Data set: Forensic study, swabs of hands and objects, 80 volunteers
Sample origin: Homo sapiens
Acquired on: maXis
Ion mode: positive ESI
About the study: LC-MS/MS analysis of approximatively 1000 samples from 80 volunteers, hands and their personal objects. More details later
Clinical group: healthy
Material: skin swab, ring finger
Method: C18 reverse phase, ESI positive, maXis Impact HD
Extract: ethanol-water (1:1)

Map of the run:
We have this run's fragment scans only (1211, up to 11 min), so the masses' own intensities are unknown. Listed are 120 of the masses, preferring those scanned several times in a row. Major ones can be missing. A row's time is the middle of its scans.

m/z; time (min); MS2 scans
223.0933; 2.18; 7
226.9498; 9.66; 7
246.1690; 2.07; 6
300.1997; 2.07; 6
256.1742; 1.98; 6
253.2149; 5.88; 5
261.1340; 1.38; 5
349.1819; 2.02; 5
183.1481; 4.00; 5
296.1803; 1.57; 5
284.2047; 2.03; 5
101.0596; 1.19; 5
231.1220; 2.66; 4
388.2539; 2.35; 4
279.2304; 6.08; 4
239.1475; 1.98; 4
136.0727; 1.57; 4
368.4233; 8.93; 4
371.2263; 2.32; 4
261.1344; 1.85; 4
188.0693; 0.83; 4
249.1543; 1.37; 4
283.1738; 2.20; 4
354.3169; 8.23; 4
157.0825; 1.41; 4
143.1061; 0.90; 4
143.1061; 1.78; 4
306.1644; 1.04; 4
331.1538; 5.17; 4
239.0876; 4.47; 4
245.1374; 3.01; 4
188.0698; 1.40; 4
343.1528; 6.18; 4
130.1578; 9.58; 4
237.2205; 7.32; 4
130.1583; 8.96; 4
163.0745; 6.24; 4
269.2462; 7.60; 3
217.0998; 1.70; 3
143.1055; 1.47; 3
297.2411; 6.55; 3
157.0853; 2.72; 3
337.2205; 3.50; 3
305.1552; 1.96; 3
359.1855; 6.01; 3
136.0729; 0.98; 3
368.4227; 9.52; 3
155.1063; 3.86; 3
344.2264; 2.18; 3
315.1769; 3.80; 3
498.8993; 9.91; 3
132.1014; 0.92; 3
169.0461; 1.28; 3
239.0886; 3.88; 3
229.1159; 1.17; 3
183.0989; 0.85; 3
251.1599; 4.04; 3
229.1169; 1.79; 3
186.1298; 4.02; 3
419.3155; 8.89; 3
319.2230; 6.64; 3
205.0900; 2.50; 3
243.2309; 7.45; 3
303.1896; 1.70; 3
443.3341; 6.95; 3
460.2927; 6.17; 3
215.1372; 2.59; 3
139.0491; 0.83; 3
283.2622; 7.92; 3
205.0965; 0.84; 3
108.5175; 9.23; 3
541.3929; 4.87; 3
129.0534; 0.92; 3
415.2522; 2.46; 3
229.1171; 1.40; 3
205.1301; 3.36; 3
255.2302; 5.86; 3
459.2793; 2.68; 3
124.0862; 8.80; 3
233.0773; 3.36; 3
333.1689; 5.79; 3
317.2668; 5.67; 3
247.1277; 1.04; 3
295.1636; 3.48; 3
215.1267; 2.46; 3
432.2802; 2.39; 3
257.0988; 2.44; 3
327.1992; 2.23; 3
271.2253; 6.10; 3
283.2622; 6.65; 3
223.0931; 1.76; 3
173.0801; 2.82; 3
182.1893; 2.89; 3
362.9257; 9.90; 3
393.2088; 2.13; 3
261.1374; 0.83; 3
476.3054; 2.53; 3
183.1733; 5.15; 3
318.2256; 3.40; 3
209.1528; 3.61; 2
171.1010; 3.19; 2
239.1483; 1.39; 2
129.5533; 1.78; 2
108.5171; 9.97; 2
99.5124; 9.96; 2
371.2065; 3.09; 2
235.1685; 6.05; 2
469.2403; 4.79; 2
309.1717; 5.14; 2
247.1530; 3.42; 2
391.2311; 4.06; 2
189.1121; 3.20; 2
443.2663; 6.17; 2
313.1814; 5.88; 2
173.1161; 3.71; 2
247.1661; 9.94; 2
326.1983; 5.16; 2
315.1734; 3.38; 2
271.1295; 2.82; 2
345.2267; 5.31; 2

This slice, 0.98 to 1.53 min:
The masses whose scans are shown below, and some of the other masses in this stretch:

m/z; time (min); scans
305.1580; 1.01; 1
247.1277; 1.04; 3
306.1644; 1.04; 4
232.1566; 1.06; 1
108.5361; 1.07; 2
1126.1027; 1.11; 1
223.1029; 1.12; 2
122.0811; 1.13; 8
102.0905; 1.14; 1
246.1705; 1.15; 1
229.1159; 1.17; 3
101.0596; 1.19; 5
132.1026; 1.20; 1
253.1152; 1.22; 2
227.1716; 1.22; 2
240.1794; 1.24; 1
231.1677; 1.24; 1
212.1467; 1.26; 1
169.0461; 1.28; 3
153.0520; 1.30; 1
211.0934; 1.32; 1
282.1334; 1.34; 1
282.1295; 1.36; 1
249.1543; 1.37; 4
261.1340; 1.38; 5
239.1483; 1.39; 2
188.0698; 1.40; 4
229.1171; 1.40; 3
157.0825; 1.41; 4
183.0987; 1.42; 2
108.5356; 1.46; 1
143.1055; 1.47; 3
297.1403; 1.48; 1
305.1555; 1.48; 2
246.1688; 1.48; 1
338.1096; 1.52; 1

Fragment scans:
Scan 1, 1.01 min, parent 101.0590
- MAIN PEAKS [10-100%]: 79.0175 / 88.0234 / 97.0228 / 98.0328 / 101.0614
Ion formula probably C5H9O2+. A better scan would help confirm this. Much of the strong signal is not assigned to this ion.

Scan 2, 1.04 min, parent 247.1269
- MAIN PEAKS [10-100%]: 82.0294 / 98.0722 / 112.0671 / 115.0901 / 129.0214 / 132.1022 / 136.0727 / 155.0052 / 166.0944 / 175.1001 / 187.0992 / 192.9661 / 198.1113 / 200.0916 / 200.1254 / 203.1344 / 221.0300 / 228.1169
Low-mass fragments fit 132.1022 C6H14NO2+. No formula scored well. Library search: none.

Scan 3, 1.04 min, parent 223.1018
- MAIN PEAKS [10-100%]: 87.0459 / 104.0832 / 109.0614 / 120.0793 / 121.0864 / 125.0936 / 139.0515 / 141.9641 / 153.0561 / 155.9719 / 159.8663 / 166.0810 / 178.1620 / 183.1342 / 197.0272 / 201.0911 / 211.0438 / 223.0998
Low-mass fragments fit 121.0864 C5H13O3+. No formula scored well. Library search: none.

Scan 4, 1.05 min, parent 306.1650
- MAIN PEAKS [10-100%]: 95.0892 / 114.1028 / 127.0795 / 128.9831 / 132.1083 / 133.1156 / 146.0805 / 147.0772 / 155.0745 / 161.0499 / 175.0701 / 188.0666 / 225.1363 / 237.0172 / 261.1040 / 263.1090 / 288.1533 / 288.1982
Neutral losses: H2O to 288.1533. Low-mass fragments fit 146.0805 C6H12NO3+. No formula scored well. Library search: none.

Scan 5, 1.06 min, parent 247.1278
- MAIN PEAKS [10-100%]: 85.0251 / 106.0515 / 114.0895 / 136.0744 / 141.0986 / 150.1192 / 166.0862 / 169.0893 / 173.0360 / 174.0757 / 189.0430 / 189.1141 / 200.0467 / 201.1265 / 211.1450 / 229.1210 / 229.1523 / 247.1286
No formula scored well. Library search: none.

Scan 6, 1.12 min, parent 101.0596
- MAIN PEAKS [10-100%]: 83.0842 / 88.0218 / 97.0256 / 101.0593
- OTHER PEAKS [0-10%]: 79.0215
Ion formula probably C5H9O2+. A better scan would help confirm this.

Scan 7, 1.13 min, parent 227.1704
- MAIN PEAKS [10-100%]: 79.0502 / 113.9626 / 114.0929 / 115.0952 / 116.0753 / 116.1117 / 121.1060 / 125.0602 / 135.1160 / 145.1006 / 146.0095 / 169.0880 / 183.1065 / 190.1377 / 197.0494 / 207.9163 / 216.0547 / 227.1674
No formula scored well. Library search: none.

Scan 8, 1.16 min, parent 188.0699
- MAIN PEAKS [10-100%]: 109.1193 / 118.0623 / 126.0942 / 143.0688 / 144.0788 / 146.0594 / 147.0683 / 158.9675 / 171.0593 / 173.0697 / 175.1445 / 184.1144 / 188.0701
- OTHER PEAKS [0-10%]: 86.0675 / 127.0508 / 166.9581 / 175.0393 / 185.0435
Neutral losses: C2H2O to 146.0594. Composition C11H10NO2+; not identified further.

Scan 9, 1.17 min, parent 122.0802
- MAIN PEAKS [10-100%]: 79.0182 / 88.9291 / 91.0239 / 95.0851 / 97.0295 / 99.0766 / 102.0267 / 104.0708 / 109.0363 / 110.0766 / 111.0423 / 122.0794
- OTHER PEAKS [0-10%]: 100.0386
Neutral losses: H2O to 104.0708. Ion formula probably C4H12NO3+. A better scan would help confirm this. Much of the strong signal is not assigned to this ion.

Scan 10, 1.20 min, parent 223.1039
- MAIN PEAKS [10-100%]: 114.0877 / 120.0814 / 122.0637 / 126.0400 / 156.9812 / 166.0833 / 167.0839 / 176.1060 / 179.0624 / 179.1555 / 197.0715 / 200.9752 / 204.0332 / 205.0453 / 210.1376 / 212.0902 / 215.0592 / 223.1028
No formula scored well. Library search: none.

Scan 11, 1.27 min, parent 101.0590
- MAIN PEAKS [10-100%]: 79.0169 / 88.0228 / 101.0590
Ion formula probably C5H9O2+. A better scan would help confirm this. Much of the strong signal is not assigned to this ion.

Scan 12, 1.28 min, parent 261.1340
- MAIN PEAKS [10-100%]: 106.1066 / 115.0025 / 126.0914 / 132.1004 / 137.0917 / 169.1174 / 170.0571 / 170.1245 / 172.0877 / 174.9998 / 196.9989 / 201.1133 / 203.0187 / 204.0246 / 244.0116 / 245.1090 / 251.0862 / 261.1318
Neutral losses: C2H4O2 to 201.1133. Low-mass fragments fit 115.0025 C4H3O4+. No formula scored well. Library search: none.

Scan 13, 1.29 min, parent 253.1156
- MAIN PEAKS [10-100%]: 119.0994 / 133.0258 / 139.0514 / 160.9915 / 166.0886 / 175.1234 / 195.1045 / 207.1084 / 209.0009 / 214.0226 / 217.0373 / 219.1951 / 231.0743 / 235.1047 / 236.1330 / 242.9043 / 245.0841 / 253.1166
Neutral losses: H2O to 235.1047. Ion formula probably C12H17N2O4+. The call may need more than this one scan. Much of the strong signal is not assigned to this ion.

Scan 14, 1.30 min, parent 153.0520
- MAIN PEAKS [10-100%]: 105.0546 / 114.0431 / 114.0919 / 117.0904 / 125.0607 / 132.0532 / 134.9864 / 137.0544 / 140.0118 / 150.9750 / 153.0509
Low-mass fragments fit 105.0546 C4H9O3+. No formula scored well. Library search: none.

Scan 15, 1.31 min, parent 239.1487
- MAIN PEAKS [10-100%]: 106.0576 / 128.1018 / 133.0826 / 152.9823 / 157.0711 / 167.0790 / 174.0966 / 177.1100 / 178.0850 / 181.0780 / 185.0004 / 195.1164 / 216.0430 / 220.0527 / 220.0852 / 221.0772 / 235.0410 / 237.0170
Ion formula probably C10H23O6+. The call may need more than this one scan. Much of the strong signal is not assigned to this ion.

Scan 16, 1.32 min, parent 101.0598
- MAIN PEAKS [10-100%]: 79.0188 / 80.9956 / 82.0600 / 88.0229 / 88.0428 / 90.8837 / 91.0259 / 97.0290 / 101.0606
Ion formula probably C5H9O2+. A better scan would help confirm this. Much of the strong signal is not assigned to this ion.

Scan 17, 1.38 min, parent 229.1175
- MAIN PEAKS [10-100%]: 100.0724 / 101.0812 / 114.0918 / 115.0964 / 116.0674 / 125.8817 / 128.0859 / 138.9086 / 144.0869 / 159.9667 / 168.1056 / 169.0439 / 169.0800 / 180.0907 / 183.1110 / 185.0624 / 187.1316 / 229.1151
Neutral losses: CH2O2 to 183.1110. Low-mass fragments fit 114.0918 C6H12NO+, 101.0812 C3H9N4+. No formula scored well. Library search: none.

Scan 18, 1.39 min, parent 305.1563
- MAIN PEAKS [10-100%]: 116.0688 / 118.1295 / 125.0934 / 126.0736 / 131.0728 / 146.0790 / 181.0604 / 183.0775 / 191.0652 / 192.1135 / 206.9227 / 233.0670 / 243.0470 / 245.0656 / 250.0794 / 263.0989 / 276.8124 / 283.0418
Neutral losses: C6H12O6 to 125.0934. No formula scored well. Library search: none.

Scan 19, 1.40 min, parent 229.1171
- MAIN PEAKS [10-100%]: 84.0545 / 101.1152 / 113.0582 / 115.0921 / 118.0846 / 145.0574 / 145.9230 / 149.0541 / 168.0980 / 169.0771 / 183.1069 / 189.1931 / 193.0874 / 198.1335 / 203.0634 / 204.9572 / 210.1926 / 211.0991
Low-mass fragments fit 84.0545 C3H6N3+. No formula scored well. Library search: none.

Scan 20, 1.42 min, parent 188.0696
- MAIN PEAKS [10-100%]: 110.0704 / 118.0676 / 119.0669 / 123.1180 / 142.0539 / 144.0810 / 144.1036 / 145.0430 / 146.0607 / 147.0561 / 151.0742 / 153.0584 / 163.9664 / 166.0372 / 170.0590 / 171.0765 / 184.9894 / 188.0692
Neutral losses: H2O to 170.0590, CO2 to 144.0810. Fragments: 170.0590 C11H8NO+, 146.0607 C9H8NO+, 144.0810 C10H10N+. Composition C11H10NO2+; not identified further.

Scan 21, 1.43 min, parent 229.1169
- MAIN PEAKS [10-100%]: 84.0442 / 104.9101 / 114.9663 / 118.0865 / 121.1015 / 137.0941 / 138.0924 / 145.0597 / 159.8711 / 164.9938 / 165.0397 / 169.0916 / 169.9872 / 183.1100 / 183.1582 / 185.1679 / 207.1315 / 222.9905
Low-mass fragments fit 145.0597 C5H9N2O3+, 118.0865 C5H12NO2+, 84.0442 C4H6NO+. Often a marker: 84.0442 (glutamate or glutamine fragment); isomers are possible. No formula scored well. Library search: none.

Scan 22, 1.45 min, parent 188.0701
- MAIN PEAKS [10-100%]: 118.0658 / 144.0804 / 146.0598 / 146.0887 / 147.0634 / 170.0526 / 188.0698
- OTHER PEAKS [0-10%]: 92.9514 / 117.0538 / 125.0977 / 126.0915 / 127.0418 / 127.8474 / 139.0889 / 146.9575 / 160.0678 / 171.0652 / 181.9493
Neutral losses: C2H2O to 146.0598, CO2 to 144.0804. Composition C11H10NO2+; not identified further.

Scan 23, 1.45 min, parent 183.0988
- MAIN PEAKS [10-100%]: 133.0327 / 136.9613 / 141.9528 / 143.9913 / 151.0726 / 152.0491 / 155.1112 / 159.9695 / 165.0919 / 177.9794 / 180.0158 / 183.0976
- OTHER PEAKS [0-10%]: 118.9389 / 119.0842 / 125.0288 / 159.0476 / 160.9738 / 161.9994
Neutral losses: CH4O to 151.0726, CH2O2 + H2O to 119.0842. No formula scored well. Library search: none.

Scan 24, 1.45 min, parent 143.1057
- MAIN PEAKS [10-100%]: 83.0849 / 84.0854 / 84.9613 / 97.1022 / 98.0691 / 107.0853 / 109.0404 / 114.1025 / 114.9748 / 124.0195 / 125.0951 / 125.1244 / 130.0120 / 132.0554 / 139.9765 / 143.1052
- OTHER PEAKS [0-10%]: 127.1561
Neutral losses: H2O to 125.0951, 2 H2O to 107.0853, C2H4O2 to 83.0849. Assigned ions: 125.0951 C8H13O+, 83.0849 C6H11+. Composition C8H15O2+; not identified further.

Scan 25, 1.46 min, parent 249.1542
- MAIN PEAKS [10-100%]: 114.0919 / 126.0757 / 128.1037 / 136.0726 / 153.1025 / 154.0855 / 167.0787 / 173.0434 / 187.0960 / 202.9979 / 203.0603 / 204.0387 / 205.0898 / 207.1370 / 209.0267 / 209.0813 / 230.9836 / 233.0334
No formula scored well. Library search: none.

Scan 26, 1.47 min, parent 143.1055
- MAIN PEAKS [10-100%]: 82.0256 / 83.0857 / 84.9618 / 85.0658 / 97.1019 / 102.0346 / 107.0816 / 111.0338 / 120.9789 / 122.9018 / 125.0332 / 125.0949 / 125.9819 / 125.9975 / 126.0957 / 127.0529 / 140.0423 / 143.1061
Neutral losses: H2O to 125.0949, C2H4O2 to 83.0857. Assigned product ions: 125.0949 C8H13O+, 97.1019 C7H13+, 83.0857 C6H11+. Ion formula probably C8H15O2+. Much of the strong signal is not assigned to this ion.

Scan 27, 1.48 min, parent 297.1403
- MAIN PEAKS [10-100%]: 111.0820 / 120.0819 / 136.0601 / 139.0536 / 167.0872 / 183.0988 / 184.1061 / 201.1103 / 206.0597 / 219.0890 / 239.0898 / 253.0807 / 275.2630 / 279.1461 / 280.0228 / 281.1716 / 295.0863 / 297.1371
No formula scored well. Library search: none.

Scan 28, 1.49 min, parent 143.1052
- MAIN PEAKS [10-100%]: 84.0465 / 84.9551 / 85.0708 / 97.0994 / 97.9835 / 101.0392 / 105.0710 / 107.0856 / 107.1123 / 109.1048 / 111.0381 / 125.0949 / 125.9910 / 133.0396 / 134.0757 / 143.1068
Neutral losses: H2O to 125.0949, CH2O2 to 97.0994. Composition C8H15O2+; not identified further. A better scan would help confirm this.

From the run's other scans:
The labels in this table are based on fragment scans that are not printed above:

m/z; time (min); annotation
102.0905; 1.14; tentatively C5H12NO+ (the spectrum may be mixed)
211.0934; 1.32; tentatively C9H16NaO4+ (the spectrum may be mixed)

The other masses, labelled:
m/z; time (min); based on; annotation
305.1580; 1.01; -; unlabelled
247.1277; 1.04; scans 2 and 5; unlabelled
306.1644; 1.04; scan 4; unlabelled
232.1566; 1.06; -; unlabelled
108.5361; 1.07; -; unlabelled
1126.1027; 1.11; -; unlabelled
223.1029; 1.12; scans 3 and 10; unlabelled
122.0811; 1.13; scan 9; tentatively C4H12NO3+ (the spectrum may be mixed)
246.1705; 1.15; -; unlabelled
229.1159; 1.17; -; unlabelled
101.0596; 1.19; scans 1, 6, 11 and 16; tentatively C5H9O2+ (the spectrum may be mixed)
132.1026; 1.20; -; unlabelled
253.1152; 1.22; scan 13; tentatively C12H17N2O4+ (the spectrum may be mixed)
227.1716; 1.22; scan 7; unlabelled
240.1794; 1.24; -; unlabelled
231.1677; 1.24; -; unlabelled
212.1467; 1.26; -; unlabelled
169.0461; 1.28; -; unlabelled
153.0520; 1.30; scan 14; unlabelled
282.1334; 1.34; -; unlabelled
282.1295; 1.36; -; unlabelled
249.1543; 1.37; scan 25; unlabelled
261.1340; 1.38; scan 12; unlabelled
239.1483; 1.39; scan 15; tentatively C10H23O6+ (the spectrum may be mixed)
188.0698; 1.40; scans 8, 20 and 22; probably C11H10NO2+
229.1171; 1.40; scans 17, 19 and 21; unlabelled
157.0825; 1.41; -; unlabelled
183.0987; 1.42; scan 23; unlabelled
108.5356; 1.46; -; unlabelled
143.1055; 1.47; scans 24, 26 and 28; probably C8H15O2+
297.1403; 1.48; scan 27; unlabelled
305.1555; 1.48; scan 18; unlabelled
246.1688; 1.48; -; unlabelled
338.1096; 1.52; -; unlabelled